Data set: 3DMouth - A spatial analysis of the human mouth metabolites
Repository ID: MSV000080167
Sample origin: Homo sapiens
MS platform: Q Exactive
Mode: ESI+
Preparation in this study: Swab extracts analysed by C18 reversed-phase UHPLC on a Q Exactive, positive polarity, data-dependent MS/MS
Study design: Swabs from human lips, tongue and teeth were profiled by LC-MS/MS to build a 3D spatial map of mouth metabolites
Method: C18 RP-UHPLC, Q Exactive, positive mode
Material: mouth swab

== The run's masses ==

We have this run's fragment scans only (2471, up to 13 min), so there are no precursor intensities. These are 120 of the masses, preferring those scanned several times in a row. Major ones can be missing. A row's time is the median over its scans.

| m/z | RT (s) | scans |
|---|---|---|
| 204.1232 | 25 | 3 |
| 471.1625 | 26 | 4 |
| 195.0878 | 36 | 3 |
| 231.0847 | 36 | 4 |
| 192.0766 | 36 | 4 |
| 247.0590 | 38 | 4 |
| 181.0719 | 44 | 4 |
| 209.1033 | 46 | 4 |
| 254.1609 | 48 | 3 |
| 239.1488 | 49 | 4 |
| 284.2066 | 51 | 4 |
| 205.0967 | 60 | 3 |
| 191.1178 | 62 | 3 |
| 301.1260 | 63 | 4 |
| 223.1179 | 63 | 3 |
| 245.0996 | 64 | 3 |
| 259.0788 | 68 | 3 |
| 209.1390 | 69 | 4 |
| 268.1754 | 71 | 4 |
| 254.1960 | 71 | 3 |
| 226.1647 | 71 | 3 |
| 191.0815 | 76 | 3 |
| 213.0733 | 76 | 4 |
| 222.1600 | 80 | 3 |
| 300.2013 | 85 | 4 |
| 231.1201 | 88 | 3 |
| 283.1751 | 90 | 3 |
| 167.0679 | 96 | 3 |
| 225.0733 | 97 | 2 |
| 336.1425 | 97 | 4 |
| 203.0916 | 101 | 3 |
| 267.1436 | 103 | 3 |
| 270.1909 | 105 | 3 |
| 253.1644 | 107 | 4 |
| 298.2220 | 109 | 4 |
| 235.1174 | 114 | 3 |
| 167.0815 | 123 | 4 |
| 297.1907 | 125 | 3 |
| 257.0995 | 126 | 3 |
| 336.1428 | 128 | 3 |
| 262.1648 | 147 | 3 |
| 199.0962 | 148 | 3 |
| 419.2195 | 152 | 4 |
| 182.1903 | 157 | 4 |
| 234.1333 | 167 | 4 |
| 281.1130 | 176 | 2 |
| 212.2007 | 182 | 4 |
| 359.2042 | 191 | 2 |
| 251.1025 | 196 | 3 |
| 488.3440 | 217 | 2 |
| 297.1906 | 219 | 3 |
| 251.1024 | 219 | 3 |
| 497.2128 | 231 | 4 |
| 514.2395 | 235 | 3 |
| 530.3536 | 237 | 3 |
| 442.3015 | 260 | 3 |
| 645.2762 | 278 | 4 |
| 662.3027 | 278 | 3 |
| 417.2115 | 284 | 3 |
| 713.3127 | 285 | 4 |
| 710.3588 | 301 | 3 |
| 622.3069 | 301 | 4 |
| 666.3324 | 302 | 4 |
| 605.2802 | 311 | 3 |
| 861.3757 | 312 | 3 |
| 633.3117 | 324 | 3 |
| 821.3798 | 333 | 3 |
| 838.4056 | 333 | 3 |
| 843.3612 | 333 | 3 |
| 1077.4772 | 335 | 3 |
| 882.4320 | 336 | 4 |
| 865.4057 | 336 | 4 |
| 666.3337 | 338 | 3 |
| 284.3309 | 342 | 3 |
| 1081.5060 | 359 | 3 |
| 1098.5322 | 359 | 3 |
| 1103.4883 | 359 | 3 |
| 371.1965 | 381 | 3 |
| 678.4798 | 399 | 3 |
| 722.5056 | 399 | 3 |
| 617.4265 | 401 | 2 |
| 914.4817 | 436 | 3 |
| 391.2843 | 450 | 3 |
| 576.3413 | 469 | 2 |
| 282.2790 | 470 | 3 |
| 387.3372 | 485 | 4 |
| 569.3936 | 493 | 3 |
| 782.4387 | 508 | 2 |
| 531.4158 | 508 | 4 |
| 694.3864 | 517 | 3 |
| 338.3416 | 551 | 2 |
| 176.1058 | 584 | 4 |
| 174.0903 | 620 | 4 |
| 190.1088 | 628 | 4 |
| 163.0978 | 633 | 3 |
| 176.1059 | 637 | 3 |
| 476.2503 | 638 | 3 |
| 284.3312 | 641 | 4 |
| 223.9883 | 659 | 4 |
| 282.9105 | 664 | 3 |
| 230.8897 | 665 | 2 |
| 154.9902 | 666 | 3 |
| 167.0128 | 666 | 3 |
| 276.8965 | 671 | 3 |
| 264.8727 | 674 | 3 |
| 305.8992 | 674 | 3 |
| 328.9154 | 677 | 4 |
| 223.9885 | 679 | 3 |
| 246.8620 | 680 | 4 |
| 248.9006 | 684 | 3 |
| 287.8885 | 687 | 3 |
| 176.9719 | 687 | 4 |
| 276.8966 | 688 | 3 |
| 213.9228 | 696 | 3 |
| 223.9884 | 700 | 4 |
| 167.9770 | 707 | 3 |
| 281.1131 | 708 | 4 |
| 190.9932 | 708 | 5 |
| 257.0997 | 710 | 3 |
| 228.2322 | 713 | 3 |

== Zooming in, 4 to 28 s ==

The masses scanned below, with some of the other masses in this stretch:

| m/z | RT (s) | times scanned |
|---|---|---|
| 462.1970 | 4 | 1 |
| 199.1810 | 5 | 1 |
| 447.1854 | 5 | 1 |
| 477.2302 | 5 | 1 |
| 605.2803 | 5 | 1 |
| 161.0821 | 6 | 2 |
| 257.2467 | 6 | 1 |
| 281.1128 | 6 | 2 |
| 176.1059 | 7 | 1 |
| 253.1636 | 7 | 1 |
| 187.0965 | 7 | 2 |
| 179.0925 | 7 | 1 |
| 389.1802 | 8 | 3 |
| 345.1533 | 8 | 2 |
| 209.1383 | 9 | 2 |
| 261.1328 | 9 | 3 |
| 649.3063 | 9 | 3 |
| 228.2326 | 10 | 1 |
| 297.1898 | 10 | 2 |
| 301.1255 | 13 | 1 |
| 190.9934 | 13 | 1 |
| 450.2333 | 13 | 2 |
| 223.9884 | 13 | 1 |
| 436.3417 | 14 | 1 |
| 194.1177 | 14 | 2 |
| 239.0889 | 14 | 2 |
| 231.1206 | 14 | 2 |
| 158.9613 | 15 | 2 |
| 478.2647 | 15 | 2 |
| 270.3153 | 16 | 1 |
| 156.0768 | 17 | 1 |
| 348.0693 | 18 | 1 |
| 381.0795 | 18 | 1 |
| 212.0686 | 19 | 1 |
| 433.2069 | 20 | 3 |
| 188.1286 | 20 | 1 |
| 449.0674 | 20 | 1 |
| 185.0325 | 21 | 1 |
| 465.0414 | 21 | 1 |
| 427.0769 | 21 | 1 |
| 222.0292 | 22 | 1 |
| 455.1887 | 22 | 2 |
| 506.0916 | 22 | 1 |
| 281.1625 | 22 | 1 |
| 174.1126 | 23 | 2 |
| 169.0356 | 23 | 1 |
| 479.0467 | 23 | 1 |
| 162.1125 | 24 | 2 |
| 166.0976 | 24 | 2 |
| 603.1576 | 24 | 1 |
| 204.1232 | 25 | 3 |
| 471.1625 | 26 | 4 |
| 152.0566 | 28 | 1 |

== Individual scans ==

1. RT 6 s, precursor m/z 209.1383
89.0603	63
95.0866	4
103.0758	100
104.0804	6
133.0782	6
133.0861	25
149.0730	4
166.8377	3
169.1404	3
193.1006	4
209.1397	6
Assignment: Likely COCCOCCOCCOCCO (C9H20O5, [M+H]+).
Peak formulas, by exact mass: 89.0603 = C4H9O2+; 95.0866 = C7H11+; 103.0758 = C5H11O2+; 209.1397 = precursor
Candidates for C9H20O5 [M+H]+, with the chance of each: COCCOCCOCCOCCO, p=70%; not listed, p=30%

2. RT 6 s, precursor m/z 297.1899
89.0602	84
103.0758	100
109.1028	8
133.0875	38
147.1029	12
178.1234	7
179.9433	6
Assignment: [M+H]+ of C13H28O7; a weak lead is hexaethylene glycol monomethyl ether, COCCOCCOCCOCCOCCOCCO or something close to it.
Peak formulas, by exact mass: 89.0602 = C4H9O2+; 103.0758 = C5H11O2+; 147.1029 = C7H15O3+
Candidates for C13H28O7 [M+H]+, with the chance of each: hexaethylene glycol monomethyl ether, COCCOCCOCCOCCOCCOCCO, p=44%; not listed, p=56%

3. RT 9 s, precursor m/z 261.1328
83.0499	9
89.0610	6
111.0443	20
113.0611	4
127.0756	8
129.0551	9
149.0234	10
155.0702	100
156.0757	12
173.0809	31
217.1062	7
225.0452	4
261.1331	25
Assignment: Reads as magnesium adduct ion (MgC12H19N3O2+).

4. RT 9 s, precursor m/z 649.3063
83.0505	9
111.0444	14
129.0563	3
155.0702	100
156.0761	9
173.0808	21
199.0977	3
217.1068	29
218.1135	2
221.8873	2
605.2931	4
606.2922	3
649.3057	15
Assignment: Best ion formula, uncertain: C30H49O15+.
Peak formulas, by exact mass: 111.0444 = C6H7O2+; 173.0808 = C8H13O4+; 217.1068 = C10H17O5+; 649.3057 = precursor
Candidates for C30H48O15 [M+H]+, with the chance of each: O=C1CCCCC(=O)OCCOCCOC(=O)CCCCC(=O)OCCOCCOC(=O)CCCCC(=O)OCCOCCO1 (in silico), p=22%; not listed, p=78%

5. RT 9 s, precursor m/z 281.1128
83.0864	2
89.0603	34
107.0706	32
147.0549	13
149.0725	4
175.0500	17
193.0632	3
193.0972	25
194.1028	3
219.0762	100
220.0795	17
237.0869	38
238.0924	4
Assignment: Tentative formulas, best first: C13H17N2O5+, score 0.77. The first would be C13H16N2O5 as [M+H]+. If C13H17N2O5+: peaks explained: 237.0869 C11H13N2O4+, 219.0762 C11H11N2O3+, 193.0972 C10H13N2O2+, 175.0500 C9H7N2O2+, 147.0549 C8H7N2O+, 107.0706 C4H11O3+, 89.0603 C4H9O2+.

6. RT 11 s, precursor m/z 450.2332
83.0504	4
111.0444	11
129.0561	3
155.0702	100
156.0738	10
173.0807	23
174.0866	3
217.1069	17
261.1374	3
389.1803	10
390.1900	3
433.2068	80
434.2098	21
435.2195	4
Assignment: Likely 1,4,7,14,17,20-hexaoxacyclohexacosane-8,13,21,26-tetrone, O=C1CCCCC(=O)OCCOCCOC(=O)CCCCC(=O)OCCOCCO1 (C20H32O10, [M+NH4]+).
Peak formulas, by exact mass: 111.0444 = C6H7O2+; 173.0807 = C8H13O4+; 217.1069 = C10H17O5+; 389.1803 = C18H29O9+ (C2H7NO lost); 433.2068 = C20H33O10+ (NH3 lost)
Candidates for C20H32O10 [M+NH4]+, with the chance of each: 1,4,7,14,17,20-hexaoxacyclohexacosane-8,13,21,26-tetrone, O=C1CCCCC(=O)OCCOCCOC(=O)CCCCC(=O)OCCOCCO1, p=74%; not listed, p=26%

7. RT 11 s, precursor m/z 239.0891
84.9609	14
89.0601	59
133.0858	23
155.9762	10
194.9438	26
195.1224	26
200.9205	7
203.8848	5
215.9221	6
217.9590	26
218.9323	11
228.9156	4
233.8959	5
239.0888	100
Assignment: Ion formula C10H16NaO5+; adduct and structure open. Another ion of the same compound would help confirm this.

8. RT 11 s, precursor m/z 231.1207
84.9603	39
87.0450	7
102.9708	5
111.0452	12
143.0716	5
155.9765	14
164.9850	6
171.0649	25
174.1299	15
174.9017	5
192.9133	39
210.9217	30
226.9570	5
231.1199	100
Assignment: Best ion formula, uncertain: C9H20NaO5+. This scan alone may not settle the call. Much of the strong signal is not assigned to this ion.

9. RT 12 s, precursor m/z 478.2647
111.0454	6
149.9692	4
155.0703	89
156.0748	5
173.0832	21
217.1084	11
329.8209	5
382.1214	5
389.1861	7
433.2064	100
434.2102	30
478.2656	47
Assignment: Tentative formulas, best first: C22H40NO10+, score 0.64. If C22H40NO10+: peaks explained: 433.2064 C20H33O10+, 217.1084 C10H17O5+.

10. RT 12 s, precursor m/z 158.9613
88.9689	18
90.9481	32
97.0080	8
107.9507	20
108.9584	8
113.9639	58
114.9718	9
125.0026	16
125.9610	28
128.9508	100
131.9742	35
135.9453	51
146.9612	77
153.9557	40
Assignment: Reads as salt cluster ion.

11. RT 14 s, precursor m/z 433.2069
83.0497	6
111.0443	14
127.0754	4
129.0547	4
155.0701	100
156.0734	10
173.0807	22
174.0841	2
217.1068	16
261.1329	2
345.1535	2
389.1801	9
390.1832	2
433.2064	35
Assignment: Tentatively 1,4,7,14,17,20-hexaoxacyclohexacosane-8,13,21,26-tetrone, O=C1CCCCC(=O)OCCOCCOC(=O)CCCCC(=O)OCCOCCO1 (C20H32O10, [M+H]+).
Peak formulas, by exact mass: 83.0497 = C5H7O+; 111.0443 = C6H7O2+; 127.0754 = C7H11O2+; 129.0547 = C6H9O3+; 173.0807 = C8H13O4+; 217.1068 = C10H17O5+; 389.1801 = C18H29O9+ (C2H4O lost); 433.2064 = precursor
Candidates for C20H32O10 [M+H]+, with the chance of each: 1,4,7,14,17,20-hexaoxacyclohexacosane-8,13,21,26-tetrone, O=C1CCCCC(=O)OCCOCCOC(=O)CCCCC(=O)OCCOCCO1, p=67%; not listed, p=33%

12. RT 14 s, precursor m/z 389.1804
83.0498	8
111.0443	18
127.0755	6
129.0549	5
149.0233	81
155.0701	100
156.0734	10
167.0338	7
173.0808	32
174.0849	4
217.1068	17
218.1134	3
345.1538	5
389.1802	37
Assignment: Tentatively 1,4,7,14,17-pentaoxacyclotricosane-8,13,18,23-tetrone, O=C1CCCCC(=O)OCCOC(=O)CCCCC(=O)OCCOCCO1 (C18H28O9, [M+H]+).
Peak formulas, by exact mass: 83.0498 = C5H7O+; 111.0443 = C6H7O2+; 127.0755 = C7H11O2+; 129.0549 = C6H9O3+; 149.0233 = C8H5O3+; 167.0338 = C8H7O4+; 173.0808 = C8H13O4+; 217.1068 = C10H17O5+; 345.1538 = C16H25O8+ (C2H4O lost); 389.1802 = precursor
Candidates for C18H28O9 [M+H]+, with the chance of each: 1,4,7,14,17-pentaoxacyclotricosane-8,13,18,23-tetrone, O=C1CCCCC(=O)OCCOC(=O)CCCCC(=O)OCCOCCO1, p=65%; not listed, p=35%

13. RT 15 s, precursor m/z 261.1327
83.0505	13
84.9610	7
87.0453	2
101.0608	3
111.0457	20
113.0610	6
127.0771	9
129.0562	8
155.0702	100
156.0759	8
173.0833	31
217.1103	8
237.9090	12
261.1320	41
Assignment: Reads as magnesium adduct ion (MgC12H19N3O2+).

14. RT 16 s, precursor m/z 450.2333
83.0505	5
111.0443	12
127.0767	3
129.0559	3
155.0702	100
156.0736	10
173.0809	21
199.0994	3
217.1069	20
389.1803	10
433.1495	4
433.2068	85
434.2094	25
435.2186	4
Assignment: Likely 1,4,7,14,17,20-hexaoxacyclohexacosane-8,13,21,26-tetrone, O=C1CCCCC(=O)OCCOCCOC(=O)CCCCC(=O)OCCOCCO1 (C20H32O10, [M+NH4]+).
Peak formulas, by exact mass: 111.0443 = C6H7O2+; 173.0809 = C8H13O4+; 217.1069 = C10H17O5+; 389.1803 = C18H29O9+ (C2H7NO lost); 433.2068 = C20H33O10+ (NH3 lost)
Candidates for C20H32O10 [M+NH4]+, with the chance of each: 1,4,7,14,17,20-hexaoxacyclohexacosane-8,13,21,26-tetrone, O=C1CCCCC(=O)OCCOCCOC(=O)CCCCC(=O)OCCOCCO1, p=74%; not listed, p=26%

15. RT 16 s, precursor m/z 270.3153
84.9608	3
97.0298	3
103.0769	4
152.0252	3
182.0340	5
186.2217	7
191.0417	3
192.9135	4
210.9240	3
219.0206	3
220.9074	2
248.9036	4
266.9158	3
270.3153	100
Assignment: Ion formula C18H40N+; adduct and structure open.

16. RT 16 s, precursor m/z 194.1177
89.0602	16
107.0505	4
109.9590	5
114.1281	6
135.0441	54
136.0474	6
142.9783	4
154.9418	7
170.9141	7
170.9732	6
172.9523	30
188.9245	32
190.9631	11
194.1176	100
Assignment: Ion formula C11H16NO2+; adduct and structure open.

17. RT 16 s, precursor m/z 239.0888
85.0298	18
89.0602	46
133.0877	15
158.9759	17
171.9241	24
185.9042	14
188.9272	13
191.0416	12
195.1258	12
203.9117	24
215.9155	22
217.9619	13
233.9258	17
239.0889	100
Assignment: Ion formula C10H16NaO5+; adduct and structure open. Another ion of the same compound would help confirm this. Much of the strong signal is not assigned to this ion.

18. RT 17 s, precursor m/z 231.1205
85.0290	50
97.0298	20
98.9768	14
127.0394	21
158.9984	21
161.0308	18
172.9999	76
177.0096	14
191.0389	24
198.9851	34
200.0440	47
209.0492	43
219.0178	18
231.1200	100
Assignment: Best ion formula, uncertain: C9H20NaO5+. This scan alone may not settle the call. Much of the strong signal is not assigned to this ion.

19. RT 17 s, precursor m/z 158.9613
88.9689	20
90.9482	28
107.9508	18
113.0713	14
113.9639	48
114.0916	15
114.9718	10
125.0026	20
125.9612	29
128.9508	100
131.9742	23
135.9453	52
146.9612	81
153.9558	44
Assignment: Reads as salt cluster ion.

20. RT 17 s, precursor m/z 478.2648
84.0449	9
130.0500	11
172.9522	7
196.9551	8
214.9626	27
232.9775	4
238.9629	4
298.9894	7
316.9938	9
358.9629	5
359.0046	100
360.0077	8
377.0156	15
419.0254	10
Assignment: Small ions: 130.0500 C5H8NO3+, 84.0449 C4H6NO+.

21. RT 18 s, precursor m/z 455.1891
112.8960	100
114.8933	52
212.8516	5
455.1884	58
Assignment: Ion formula C20H32NaO10+; adduct and structure open. Another ion of the same compound would help confirm this. Much of the strong signal is not assigned to this ion.

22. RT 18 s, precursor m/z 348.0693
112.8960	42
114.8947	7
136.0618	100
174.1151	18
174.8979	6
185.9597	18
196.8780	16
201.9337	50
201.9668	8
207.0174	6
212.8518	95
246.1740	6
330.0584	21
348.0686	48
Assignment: Reads as inorganic or metal-containing ion.

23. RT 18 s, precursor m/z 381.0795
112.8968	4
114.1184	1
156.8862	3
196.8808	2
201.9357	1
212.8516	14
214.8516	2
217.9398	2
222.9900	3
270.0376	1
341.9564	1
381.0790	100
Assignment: Reads as inorganic or metal-containing ion.

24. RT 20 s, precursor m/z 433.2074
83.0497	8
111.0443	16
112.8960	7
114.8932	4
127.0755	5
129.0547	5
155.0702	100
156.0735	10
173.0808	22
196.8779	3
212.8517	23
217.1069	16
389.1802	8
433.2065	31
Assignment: Tentatively 1,4,7,14,17,20-hexaoxacyclohexacosane-8,13,21,26-tetrone, O=C1CCCCC(=O)OCCOCCOC(=O)CCCCC(=O)OCCOCCO1 (C20H32O10, [M+H]+). Likely class: Carboxylic acids and derivatives.
Peak formulas, by exact mass: 83.0497 = C5H7O+; 111.0443 = C6H7O2+; 127.0755 = C7H11O2+; 129.0547 = C6H9O3+; 173.0808 = C8H13O4+; 217.1069 = C10H17O5+; 389.1802 = C18H29O9+ (C2H4O lost); 433.2065 = precursor
Candidates for C20H32O10 [M+H]+, with the chance of each: 1,4,7,14,17,20-hexaoxacyclohexacosane-8,13,21,26-tetrone, O=C1CCCCC(=O)OCCOCCOC(=O)CCCCC(=O)OCCOCCO1, p=65%; not listed, p=35%

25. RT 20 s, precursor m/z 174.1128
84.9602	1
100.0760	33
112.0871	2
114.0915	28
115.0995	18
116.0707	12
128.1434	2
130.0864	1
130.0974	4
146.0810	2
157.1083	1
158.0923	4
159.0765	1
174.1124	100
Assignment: Likely formula C8H15NO3 ([M+H]+, ion C8H16NO3+).
Peak formulas, by exact mass: 100.0760 = C5H10NO+ (C3H6O2 lost); 114.0915 = C6H12NO+ (C2H4O2 lost); 116.0707 = C5H10NO2+ (C3H6O lost); 146.0810 = C6H12NO3+ (C2H4 lost); 174.1124 = precursor
Candidates for C8H15NO3 [M+H]+, with the chance of each: CC(=O)CC(C)NC(C)C(=O)O, p=13%; not listed, p=87%

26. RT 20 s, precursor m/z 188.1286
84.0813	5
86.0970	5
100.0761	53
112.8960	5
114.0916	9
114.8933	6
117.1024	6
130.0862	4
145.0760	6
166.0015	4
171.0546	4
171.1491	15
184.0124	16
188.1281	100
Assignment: Best ion formula, uncertain: C9H18NO3+.
Peak formulas, by exact mass: 84.0813 = C5H10N+; 86.0970 = C5H12N+; 100.0761 = C5H10NO+ (C4H8O2 lost); 114.0916 = C6H12NO+ (C3H6O2 lost); 130.0862 = C6H12NO2+ (C3H6O lost); 188.1281 = precursor

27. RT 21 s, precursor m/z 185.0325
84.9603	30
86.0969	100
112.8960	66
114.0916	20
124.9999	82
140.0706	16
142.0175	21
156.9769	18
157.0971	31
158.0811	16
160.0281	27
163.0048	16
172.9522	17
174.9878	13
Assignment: Not annotated.

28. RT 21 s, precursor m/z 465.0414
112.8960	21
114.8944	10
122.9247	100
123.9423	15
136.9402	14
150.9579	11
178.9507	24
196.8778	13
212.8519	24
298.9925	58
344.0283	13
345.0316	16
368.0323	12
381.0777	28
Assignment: Reads as inorganic or metal-containing ion.

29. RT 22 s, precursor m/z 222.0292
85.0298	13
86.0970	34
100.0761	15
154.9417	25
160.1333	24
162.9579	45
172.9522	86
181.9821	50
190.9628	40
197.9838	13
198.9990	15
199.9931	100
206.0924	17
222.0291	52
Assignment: Best ion formula, uncertain: C5H14KNO4P+. Another ion of the same compound would help confirm this. Much of the strong signal is not assigned to this ion.

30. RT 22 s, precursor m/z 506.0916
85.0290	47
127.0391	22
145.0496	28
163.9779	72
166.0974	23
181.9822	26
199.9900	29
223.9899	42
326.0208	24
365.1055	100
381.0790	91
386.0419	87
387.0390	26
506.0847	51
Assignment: Small ions: 166.0974 C8H12N3O+, 127.0391 C6H7O3+, 85.0290 C4H5O2+.

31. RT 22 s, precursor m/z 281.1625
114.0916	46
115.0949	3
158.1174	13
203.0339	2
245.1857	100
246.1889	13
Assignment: Losses from the precursor: HCl to 245.1857. Small ions: 114.0916 C6H12NO+.

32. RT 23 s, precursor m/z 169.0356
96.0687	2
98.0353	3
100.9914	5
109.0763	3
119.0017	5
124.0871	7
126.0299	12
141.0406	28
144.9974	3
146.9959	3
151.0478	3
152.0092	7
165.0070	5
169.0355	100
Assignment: [M+H]+ of C5H4N4O3; a weak lead is Uric acid, O=c1[nH]c(=O)c2[nH]c(O)nc2[nH]1 or something close to it. This scan alone may not settle the call.
Peak formulas, by exact mass: 98.0353 = C3H4N3O+ (C2HNO2 lost); 126.0299 = C4H4N3O2+ (HNCO lost); 141.0406 = C4H5N4O2+ (CO lost); 169.0355 = precursor

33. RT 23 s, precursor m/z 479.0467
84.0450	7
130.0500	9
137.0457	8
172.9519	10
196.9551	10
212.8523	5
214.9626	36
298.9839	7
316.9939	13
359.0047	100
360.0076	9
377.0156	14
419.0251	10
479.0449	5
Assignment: Reads as inorganic or metal-containing ion. This scan alone may not settle the call.

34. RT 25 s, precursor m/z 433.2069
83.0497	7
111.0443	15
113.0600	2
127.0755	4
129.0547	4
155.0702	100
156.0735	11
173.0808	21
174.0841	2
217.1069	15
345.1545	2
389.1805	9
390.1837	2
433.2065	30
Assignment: Tentatively 1,4,7,14,17,20-hexaoxacyclohexacosane-8,13,21,26-tetrone, O=C1CCCCC(=O)OCCOCCOC(=O)CCCCC(=O)OCCOCCO1 (C20H32O10, [M+H]+). Likely class: Carboxylic acids and derivatives.
Peak formulas, by exact mass: 83.0497 = C5H7O+; 111.0443 = C6H7O2+; 127.0755 = C7H11O2+; 129.0547 = C6H9O3+; 173.0808 = C8H13O4+; 217.1069 = C10H17O5+; 389.1805 = C18H29O9+ (C2H4O lost); 433.2065 = precursor
Candidates for C20H32O10 [M+H]+, with the chance of each: 1,4,7,14,17,20-hexaoxacyclohexacosane-8,13,21,26-tetrone, O=C1CCCCC(=O)OCCOCCOC(=O)CCCCC(=O)OCCOCCO1, p=67%; not listed, p=33%

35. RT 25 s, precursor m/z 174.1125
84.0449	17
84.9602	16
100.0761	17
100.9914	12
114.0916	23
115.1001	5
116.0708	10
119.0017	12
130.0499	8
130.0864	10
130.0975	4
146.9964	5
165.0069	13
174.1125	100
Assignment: Likely formula C8H15NO3 ([M+H]+, ion C8H16NO3+).
Peak formulas, by exact mass: 84.0449 = C4H6NO+ (C4H10O2 lost); 100.0761 = C5H10NO+ (C3H6O2 lost); 114.0916 = C6H12NO+ (C2H4O2 lost); 116.0708 = C5H10NO2+ (C3H6O lost); 130.0499 = C5H8NO3+ (C3H8 lost); 130.0864 = C6H12NO2+ (C2H4O lost); 174.1125 = precursor

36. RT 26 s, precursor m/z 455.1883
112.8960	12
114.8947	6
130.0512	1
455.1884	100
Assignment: Ion formula C20H32NaO10+; adduct and structure open. Another ion of the same compound would help confirm this.

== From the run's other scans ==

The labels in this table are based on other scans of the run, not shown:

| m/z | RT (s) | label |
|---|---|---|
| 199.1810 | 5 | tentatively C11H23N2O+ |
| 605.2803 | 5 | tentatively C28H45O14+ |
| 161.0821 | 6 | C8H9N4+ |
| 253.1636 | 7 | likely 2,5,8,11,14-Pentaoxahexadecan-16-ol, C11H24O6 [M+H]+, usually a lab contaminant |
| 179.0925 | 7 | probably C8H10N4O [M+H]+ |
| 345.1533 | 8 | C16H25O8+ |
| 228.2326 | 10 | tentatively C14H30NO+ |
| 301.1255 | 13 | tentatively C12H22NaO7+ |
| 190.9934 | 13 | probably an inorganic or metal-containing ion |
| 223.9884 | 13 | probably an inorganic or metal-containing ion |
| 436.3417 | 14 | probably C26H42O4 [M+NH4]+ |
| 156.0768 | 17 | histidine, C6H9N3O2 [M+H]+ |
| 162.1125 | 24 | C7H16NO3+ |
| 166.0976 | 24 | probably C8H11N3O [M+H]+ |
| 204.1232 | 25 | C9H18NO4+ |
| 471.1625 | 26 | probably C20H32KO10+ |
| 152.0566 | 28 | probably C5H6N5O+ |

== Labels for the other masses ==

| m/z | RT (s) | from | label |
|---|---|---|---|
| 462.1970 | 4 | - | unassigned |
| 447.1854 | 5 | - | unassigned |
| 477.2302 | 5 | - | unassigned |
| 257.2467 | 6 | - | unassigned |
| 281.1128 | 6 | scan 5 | unassigned |
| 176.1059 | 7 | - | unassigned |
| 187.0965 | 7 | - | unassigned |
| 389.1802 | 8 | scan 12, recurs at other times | tentatively 1,4,7,14,17-pentaoxacyclotricosane-8,13,18,23-tetrone, C18H28O9 [M+H]+, usually a lab contaminant (perhaps background, or a peak's tail) |
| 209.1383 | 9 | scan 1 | likely COCCOCCOCCOCCO, C9H20O5 [M+H]+, usually a lab contaminant |
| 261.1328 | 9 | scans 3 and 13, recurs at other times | probably a magnesium adduct ion (perhaps background, or a peak's tail) |
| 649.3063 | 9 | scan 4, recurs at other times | tentatively C30H49O15+ (perhaps background, or a peak's tail) |
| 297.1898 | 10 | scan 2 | tentatively hexaethylene glycol monomethyl ether or an isomer, C13H28O7 [M+H]+, usually a lab contaminant |
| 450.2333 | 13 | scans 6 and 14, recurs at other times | likely 1,4,7,14,17,20-hexaoxacyclohexacosane-8,13,21,26-tetrone, C20H32O10 [M+NH4]+, usually a lab contaminant (perhaps background, or a peak's tail) |
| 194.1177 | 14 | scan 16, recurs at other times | probably C11H16NO2+ (perhaps background, or a peak's tail) |
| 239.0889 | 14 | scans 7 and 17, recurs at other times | probably C10H16NaO5+ (perhaps background, or a peak's tail) |
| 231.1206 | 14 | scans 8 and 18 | tentatively C9H20NaO5+ (the spectrum may be mixed) |
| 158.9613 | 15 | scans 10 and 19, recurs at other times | probably a salt cluster ion (perhaps background, or a peak's tail) |
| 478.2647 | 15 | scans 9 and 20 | unassigned |
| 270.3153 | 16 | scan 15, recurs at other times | probably C18H40N+ (perhaps background, or a peak's tail) |
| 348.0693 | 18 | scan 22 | probably an inorganic or metal-containing ion |
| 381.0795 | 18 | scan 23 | probably an inorganic or metal-containing ion |
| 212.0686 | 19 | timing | probably [M+K]+ of the molecule that gives 174.1126 (C8H15NO3) |
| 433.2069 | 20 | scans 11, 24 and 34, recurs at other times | tentatively 1,4,7,14,17,20-hexaoxacyclohexacosane-8,13,21,26-tetrone, C20H32O10 [M+H]+, usually a lab contaminant (perhaps background, or a peak's tail) |
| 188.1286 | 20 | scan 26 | tentatively C9H18NO3+ |
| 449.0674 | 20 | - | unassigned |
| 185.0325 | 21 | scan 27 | unassigned |
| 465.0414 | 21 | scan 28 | probably an inorganic or metal-containing ion |
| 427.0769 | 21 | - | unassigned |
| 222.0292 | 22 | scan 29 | tentatively C5H14KNO4P+ (the spectrum may be mixed) |
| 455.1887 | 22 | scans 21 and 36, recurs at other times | probably C20H32NaO10+ (the spectrum may be mixed) (perhaps background, or a peak's tail) |
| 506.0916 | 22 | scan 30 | unassigned |
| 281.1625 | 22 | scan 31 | unassigned |
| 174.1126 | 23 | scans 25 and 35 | probably C8H15NO3 [M+H]+ |
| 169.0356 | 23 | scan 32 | tentatively Uric acid or an isomer, C5H4N4O3 [M+H]+ |
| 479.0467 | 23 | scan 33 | probably an inorganic or metal-containing ion |
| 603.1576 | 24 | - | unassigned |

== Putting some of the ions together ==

- At 23 s, 2 masses probably come from one molecule, C8H15NO3: 174.1126 [M+H]+ and 212.0686 [M+K]+.